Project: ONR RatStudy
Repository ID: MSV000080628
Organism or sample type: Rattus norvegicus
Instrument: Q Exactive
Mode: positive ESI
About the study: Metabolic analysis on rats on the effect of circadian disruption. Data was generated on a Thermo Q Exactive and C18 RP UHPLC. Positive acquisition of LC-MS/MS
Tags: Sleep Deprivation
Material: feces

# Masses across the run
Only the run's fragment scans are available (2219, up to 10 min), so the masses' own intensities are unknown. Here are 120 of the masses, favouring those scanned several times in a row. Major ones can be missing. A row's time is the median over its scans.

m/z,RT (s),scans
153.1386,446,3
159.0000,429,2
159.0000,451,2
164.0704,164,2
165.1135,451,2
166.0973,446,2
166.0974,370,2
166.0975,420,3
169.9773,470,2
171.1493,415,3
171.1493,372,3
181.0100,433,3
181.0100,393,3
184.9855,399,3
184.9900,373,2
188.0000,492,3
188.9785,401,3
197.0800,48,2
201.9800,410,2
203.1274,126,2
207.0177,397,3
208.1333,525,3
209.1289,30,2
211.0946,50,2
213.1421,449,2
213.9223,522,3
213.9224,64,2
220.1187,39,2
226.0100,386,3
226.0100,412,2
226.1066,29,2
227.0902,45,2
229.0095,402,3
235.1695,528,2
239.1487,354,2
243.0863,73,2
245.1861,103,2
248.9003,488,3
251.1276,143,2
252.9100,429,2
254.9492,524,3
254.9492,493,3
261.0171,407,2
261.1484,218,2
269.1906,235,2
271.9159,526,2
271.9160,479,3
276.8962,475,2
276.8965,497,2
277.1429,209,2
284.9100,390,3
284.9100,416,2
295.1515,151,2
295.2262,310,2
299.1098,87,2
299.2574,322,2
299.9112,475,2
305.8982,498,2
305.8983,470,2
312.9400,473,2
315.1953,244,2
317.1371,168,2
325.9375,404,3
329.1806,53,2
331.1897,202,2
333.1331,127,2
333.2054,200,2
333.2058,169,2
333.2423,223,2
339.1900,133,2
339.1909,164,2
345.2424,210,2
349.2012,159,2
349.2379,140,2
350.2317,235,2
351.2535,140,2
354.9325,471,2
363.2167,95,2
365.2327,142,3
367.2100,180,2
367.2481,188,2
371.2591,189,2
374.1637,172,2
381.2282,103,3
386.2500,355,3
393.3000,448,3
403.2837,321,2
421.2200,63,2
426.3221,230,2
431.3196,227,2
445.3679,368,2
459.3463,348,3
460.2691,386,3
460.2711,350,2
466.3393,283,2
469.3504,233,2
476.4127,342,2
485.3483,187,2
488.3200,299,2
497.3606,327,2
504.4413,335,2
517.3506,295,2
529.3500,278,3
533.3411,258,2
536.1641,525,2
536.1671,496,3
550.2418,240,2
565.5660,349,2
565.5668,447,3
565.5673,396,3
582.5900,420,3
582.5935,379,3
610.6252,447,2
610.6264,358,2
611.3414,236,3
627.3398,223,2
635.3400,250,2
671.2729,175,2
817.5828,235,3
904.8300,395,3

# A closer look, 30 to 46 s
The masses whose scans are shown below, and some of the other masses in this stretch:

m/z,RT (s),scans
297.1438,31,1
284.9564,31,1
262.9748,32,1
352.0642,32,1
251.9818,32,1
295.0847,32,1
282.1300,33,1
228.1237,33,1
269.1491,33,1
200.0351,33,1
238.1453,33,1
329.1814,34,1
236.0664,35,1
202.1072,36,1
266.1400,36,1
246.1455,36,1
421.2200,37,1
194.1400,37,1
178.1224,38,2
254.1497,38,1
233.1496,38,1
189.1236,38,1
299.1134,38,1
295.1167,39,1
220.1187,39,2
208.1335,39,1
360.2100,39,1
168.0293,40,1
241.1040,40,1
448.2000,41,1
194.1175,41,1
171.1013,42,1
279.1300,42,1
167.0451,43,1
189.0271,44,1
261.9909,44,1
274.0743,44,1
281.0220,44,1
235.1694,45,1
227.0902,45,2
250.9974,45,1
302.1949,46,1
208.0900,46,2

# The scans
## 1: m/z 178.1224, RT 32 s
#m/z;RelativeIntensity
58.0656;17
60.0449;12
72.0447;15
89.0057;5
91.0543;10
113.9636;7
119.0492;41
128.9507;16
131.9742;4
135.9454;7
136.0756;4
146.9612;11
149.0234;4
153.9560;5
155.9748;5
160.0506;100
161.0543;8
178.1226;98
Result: Likely formula C11H15NO ([M+H]+, ion C11H16NO+).

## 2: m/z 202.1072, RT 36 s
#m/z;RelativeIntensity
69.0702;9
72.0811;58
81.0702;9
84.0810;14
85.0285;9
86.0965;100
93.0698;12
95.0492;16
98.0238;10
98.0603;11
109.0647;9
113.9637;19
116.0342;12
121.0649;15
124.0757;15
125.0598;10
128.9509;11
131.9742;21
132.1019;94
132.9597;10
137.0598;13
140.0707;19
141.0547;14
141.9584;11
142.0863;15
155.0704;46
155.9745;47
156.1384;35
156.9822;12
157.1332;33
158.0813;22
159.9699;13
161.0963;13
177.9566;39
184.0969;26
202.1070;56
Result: Tentative composition C9H16NO4+. Estimated probability 0.86.
Annotated peaks: 202.1070 C9H16NO4+ precursor; 184.0969 C9H14NO3+ (H2O lost); 158.0813 C7H12NO3+ (C2H4O lost); 155.0704 C8H11O3+ (CH5NO lost); 142.0863 C7H12NO2+ (C2H4O2 lost); 141.0547 C7H9O3+ (C2H7NO lost); 140.0707 C7H10NO2+ (C2H6O2 lost); 137.0598 C8H9O2+; 132.1019 C6H14NO2+ (C3H2O2 lost); 125.0598 C7H9O2+ (C2H7NO2 lost); 124.0757 C7H10NO+ (C2H6O3 lost); 121.0649 C8H9O+; 116.0342 C4H6NO3+ (C5H10O lost); 109.0647 C7H9O+ (C2H7NO3 lost); 98.0603 C5H8NO+; 98.0238 C4H4NO2+; 95.0492 C6H7O+; 93.0698 C7H9+; 86.0965 C5H12N+; 85.0285 C4H5O2+; 84.0810 C5H10N+; 81.0702 C6H9+; 72.0811 C4H10N+; 69.0702 C5H9+

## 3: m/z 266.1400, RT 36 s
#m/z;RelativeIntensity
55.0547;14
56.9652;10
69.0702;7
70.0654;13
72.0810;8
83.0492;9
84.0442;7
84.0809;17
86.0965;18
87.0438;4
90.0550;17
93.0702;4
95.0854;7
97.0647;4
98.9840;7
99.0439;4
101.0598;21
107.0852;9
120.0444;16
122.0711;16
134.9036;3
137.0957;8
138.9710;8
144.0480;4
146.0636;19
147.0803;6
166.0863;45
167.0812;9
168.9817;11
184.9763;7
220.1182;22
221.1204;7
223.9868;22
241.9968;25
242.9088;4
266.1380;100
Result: Tentative composition C14H20NO4+. The call may need more than this one scan. Estimated probability 0.70.
Annotated peaks: 266.1380 C14H20NO4+ precursor; 166.0863 C9H12NO2+; 147.0803 C10H11O+; 137.0957 C9H13O+; 120.0444 C7H6NO+; 107.0852 C8H11+; 101.0598 C5H9O2+; 99.0439 C5H7O2+; 97.0647 C6H9O+; 95.0854 C7H11+; 93.0702 C7H9+; 90.0550 C3H8NO2+; 87.0438 C4H7O2+; 86.0965 C5H12N+; 84.0809 C5H10N+; 84.0442 C4H6NO+; 83.0492 C5H7O+; 72.0810 C4H10N+; 70.0654 C4H8N+; 69.0702 C5H9+; 55.0547 C4H7+

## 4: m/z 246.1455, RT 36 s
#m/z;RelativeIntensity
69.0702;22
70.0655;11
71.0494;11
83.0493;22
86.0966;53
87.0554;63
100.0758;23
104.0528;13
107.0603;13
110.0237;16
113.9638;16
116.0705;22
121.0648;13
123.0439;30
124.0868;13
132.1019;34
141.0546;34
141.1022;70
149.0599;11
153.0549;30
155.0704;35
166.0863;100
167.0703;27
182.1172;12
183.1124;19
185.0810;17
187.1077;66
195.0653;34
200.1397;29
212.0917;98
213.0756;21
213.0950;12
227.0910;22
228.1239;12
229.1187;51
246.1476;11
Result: Likely formula C10H19N3O4 ([M+H]+, ion C10H20N3O4+). Estimated probability 0.95. Class: Carboxylic acids and derivatives.
Annotated peaks: 246.1476 C10H20N3O4+ precursor; 229.1187 C10H17N2O4+ (NH3 lost); 200.1397 C9H18N3O2+ (CH2O2 lost); 187.1077 C8H15N2O3+ (C2H5NO lost); 185.0810 C9H13O4+ (CH7N3 lost); 183.1124 C9H15N2O2+ (CH5NO2 lost); 167.0703 C9H11O3+; 166.0863 C9H12NO2+; 155.0704 C8H11O3+ (C2H9N3O lost); 153.0549 C8H9O3+; 149.0599 C9H9O2+; 141.1022 C7H13N2O+; 141.0546 C7H9O3+; 132.1019 C6H14NO2+; 124.0868 C6H10N3+; 123.0439 C7H7O2+; 121.0648 C8H9O+; 116.0705 C5H10NO2+; 110.0237 C5H4NO2+; 107.0603 C6H7N2+; 100.0758 C5H10NO+; 87.0554 C3H7N2O+; 86.0966 C5H12N+; 83.0493 C5H7O+; 71.0494 C4H7O+; 70.0655 C4H8N+; 69.0702 C5H9+
Possible structures for C10H19N3O4 [M+H]+ (probability): 11% Asparaginyl-Isoleucine, CCC(C)C(NC(=O)C(N)CC(N)=O)C(=O)O; 5% Asn-Leu, CC(C)CC(NC(=O)C(N)CC(N)=O)C(=O)O; 84% none of these

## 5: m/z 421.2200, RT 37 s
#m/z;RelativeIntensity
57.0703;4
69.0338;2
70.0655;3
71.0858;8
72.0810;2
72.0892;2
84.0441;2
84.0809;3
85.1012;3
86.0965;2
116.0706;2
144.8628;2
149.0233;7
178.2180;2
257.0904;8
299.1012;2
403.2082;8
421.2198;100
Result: Precursor loses H2O to 403.2082. By mass alone: 116.0706 C5H10NO2+, 86.0965 C5H12N+, 85.1012 C6H13+, 84.0809 C5H10N+, 84.0441 C4H6NO+, 72.0810 C4H10N+, 71.0858 C5H11+, 70.0655 C4H8N+, 57.0703 C4H9+. Commonly read as 86.0965 (leucine or isoleucine immonium), 84.0809 (lysine or pipecolate immonium), 84.0441 (glutamate or glutamine fragment), though other structures fit. No formula scored well. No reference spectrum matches.

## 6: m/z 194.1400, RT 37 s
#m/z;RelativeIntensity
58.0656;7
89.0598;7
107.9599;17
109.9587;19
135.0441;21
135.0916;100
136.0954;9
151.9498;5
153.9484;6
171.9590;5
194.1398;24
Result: Tentative composition C9H16N5+. The call may need more than this one scan. Estimated probability 0.84.
Annotated peaks: 194.1398 C9H16N5+ precursor; 135.0916 C8H11N2+ (CH5N3 lost); 58.0656 C3H8N+

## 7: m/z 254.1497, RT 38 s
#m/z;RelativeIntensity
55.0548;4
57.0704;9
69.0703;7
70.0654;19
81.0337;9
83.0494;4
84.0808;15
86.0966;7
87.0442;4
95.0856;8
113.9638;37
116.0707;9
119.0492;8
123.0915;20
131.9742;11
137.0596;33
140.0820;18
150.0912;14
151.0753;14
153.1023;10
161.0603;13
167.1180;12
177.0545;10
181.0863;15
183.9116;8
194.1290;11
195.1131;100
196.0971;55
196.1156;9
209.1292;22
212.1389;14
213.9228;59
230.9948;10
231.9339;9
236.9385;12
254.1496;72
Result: Likely formula C12H19N3O3 ([M+H]+, ion C12H20N3O3+). This scan alone may not settle the call. Estimated probability 0.74.
Annotated peaks: 254.1496 C12H20N3O3+ precursor; 212.1389 C10H18N3O2+ (C2H2O lost); 209.1292 C11H17N2O2+ (CH3NO lost); 196.0971 C10H14NO3+ (C2H6N2 lost); 195.1131 C10H15N2O2+ (C2H5NO lost); 194.1290 C10H16N3O+ (C2H4O2 lost); 181.0863 C10H13O3+ (C2H7N3 lost); 167.1180 C9H15N2O+ (C3H5NO2 lost); 161.0603 C10H9O2+; 153.1023 C8H13N2O+; 151.0753 C9H11O2+; 150.0912 C9H12NO+; 140.0820 C6H10N3O+; 137.0596 C8H9O2+; 123.0915 C7H11N2+; 119.0492 C8H7O+; 116.0707 C5H10NO2+; 95.0856 C7H11+; 87.0442 C4H7O2+; 86.0966 C5H12N+; 84.0808 C5H10N+; 83.0494 C5H7O+; 81.0337 C5H5O+; 70.0654 C4H8N+; 69.0703 C5H9+; 57.0704 C4H9+; 55.0548 C4H7+

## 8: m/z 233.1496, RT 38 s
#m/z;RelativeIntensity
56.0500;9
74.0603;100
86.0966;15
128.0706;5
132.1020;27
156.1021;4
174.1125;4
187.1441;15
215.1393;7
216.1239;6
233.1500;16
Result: Likely formula C10H20N2O4 ([M+H]+, ion C10H21N2O4+). Estimated probability 0.97. Class: Carboxylic acids and derivatives.
Annotated peaks: 233.1500 C10H21N2O4+ precursor; 216.1239 C10H18NO4+ (NH3 lost); 215.1393 C10H19N2O3+ (H2O lost); 187.1441 C9H19N2O2+ (CH2O2 lost); 174.1125 C8H16NO3+ (C2H5NO lost); 156.1021 C8H14NO2+ (C2H7NO2 lost); 132.1020 C6H14NO2+; 128.0706 C6H10NO2+; 86.0966 C5H12N+; 74.0603 C3H8NO+; 56.0500 C3H6N+

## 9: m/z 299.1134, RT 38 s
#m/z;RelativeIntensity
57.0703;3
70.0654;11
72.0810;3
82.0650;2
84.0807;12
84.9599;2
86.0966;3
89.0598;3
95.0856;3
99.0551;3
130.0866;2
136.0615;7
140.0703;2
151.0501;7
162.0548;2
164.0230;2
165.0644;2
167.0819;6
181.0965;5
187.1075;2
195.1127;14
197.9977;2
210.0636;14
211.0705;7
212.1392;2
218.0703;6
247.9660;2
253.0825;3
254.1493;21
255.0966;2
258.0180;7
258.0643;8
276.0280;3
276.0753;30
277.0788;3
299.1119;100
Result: By mass alone: 99.0551 C4H7N2O+, 95.0856 C7H11+, 89.0598 C4H9O2+, 86.0966 C5H12N+, 84.0807 C5H10N+, 82.0650 C5H8N+, 72.0810 C4H10N+, 70.0654 C4H8N+, 57.0703 C4H9+. Commonly read as 84.0807 (lysine or pipecolate immonium), 70.0654 (proline immonium), though other structures fit. No formula scored well. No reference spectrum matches.

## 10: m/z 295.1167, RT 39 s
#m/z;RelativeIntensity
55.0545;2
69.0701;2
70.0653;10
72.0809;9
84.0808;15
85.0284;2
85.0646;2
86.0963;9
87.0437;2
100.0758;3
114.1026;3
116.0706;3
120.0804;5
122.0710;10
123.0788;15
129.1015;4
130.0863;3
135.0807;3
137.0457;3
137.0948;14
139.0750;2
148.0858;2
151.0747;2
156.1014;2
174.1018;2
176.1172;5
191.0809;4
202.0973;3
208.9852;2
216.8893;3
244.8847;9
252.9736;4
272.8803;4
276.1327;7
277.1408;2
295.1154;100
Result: By mass alone: 120.0804 C8H10N+, 116.0706 C5H10NO2+, 87.0437 C4H7O2+, 86.0963 C5H12N+, 85.0284 C4H5O2+, 84.0808 C5H10N+, 72.0809 C4H10N+, 70.0653 C4H8N+, 69.0701 C5H9+, 55.0545 C4H7+. Commonly read as 120.0804 (phenylalanine immonium), 86.0963 (leucine or isoleucine immonium), 84.0808 (lysine or pipecolate immonium), though other structures fit. No formula scored well. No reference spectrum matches.

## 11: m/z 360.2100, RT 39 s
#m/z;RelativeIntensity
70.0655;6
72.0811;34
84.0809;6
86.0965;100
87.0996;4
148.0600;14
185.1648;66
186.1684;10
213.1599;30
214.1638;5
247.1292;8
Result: Likely formula C16H29N3O6 ([M+H]+, ion C16H30N3O6+). Estimated probability 0.96. Class: Polypeptides.
Annotated peaks: 247.1292 C10H19N2O5+; 213.1599 C11H21N2O2+; 185.1648 C10H21N2O+; 148.0600 C5H10NO4+; 86.0965 C5H12N+; 84.0809 C5H10N+; 72.0811 C4H10N+; 70.0655 C4H8N+
Possible structures for C16H29N3O6 [M+H]+ (probability): 48% Ile-Val-Glu, CCC(C)C(N)C(=O)NC(C(=O)NC(CCC(=O)O)C(=O)O)C(C)C; 6% Leu-Val-Glu, CC(C)CC(N)C(=O)NC(C(=O)NC(CCC(=O)O)C(=O)O)C(C)C; 4% Val-Ile-Glu, CCC(C)C(NC(=O)C(N)C(C)C)C(=O)NC(CCC(=O)O)C(=O)O; 42% none of these

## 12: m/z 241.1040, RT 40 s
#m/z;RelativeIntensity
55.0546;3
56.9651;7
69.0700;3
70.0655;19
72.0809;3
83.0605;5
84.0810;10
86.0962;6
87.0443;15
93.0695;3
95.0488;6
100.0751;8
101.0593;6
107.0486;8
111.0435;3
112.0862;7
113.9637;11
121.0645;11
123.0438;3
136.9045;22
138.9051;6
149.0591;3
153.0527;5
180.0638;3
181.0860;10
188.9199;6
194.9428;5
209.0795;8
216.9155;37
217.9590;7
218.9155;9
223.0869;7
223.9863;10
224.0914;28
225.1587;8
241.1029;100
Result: By mass alone: 87.0443 C4H7O2+, 86.0962 C5H12N+, 69.0700 C5H9+, 55.0546 C4H7+. Commonly read as 86.0962 (leucine or isoleucine immonium), though other structures fit. No formula scored well. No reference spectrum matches.

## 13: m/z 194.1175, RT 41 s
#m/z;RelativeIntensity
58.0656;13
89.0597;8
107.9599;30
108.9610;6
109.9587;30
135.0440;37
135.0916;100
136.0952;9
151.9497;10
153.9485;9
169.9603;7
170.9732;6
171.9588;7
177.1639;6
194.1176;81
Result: Likely formula C11H15NO2 ([M+H]+, ion C11H16NO2+). Some main peaks are unassigned, so the spectrum may be mixed.

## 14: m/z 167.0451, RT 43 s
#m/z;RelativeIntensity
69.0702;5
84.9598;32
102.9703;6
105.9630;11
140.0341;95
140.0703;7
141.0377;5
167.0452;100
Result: Likely formula C7H6N2O3 ([M+H]+, ion C7H7N2O3+). Estimated probability 0.98. Class: Pyridines and derivatives.
Annotated peaks: 167.0452 C7H7N2O3+ precursor; 140.0341 C6H6NO3+ (HCN lost)
Possible structures for C7H6N2O3 [M+H]+ (probability): 12% 6-carbamoylpyridine-2-carboxylic acid, NC(=O)c1cccc(C(=O)O)n1; 8% 2-carbamoylpyridine-4-carboxylic acid, NC(=O)c1cc(C(=O)O)ccn1; 80% none of these

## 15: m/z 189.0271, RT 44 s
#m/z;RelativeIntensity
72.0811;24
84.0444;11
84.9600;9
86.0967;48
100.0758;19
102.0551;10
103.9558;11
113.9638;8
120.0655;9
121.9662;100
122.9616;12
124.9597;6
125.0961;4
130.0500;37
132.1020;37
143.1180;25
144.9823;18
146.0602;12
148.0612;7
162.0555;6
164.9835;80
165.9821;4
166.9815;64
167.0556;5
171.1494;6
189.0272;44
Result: Comes out with scan 14, and together they fit one molecule, C7H6N2O3, as [M+H]+ there and [M+Na]+ here. That would make the ion C7H6N2NaO3+.

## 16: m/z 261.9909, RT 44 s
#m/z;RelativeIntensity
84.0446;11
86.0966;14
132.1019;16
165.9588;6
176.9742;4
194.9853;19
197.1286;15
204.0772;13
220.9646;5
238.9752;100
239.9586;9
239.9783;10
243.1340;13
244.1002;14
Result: No formula scored well. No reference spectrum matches.

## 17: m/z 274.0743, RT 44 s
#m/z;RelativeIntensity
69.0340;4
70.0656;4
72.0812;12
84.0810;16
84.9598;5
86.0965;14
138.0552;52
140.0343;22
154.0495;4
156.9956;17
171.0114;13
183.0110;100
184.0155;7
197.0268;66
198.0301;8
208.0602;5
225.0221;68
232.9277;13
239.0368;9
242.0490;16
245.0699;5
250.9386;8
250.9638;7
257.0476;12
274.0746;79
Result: Formula C11H15NO5S ([M+H]+), rings plus double bonds: 5. No structure assigned.
Annotated peaks: 274.0746 C11H16NO5S+ precursor; 257.0476 C11H13O5S+ (NH3 lost); 242.0490 C10H12NO4S+ (CH4O lost); 239.0368 C11H11O4S+ (H2O + NH3 lost); 225.0221 C10H9O4S+; 208.0602 C10H10NO4+; 197.0268 C9H9O3S+ (C2H7NO2 lost); 183.0110 C8H7O3S+ (C3H9NO2 lost); 171.0114 C7H7O3S+; 156.9956 C6H5O3S+; 154.0495 C7H8NO3+; 140.0343 C6H6NO3+; 138.0552 C7H8NO2+; 86.0965 C5H12N+; 84.0810 C5H10N+; 72.0812 C4H10N+; 70.0656 C4H8N+; 69.0340 C4H5O+

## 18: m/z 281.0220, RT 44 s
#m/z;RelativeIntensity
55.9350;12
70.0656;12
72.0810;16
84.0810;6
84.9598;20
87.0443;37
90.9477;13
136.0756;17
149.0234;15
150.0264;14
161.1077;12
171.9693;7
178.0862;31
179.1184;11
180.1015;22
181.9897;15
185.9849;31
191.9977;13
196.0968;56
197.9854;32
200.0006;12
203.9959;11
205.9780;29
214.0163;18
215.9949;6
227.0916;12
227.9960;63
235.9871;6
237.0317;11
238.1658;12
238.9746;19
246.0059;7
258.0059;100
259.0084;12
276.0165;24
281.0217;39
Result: Precursor loses C3H6 to 238.9746, CO2 to 237.0317. By mass alone: 72.0810 C4H10N+, 70.0656 C4H8N+. No formula scored well. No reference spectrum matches.

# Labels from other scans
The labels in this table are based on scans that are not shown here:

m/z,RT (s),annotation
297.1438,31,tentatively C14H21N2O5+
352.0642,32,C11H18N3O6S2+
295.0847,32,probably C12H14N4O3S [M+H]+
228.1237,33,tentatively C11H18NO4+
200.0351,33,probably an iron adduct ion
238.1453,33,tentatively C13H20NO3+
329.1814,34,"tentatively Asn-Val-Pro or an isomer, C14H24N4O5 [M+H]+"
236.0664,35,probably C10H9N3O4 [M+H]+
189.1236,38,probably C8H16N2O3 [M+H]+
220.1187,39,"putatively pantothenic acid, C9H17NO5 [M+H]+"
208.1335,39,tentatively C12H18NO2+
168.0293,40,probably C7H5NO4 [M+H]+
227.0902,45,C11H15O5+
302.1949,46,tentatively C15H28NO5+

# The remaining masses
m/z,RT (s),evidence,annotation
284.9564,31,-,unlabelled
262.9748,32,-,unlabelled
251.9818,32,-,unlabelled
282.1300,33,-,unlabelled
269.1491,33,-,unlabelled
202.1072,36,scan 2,tentatively C9H16NO4+
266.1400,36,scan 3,tentatively C14H20NO4+
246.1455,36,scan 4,probably C10H19N3O4 [M+H]+
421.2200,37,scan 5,unlabelled
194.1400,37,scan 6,tentatively C9H16N5+
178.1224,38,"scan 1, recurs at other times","probably C11H15NO [M+H]+ (perhaps background, or a peak's tail)"
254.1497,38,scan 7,probably C12H19N3O3 [M+H]+
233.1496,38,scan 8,probably C10H20N2O4 [M+H]+
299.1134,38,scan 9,unlabelled
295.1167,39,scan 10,unlabelled
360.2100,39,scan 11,probably C16H29N3O6 [M+H]+
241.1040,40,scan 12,unlabelled
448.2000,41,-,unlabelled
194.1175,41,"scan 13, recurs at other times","probably C11H15NO2 [M+H]+ (the spectrum may be mixed) (perhaps background, or a peak's tail)"
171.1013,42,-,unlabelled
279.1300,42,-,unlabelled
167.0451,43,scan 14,probably C7H6N2O3 [M+H]+
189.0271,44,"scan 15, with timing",probably [M+Na]+ of the molecule that gives 167.0451 (C7H6N2O3)
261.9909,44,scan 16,unlabelled
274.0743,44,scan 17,probably C11H15NO5S [M+H]+
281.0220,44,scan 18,unlabelled
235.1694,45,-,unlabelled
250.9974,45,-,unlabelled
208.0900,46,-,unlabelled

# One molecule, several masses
- At 43 s, 2 masses probably come from one molecule, C7H6N2O3: 167.0451 [M+H]+ and 189.0271 [M+Na]+.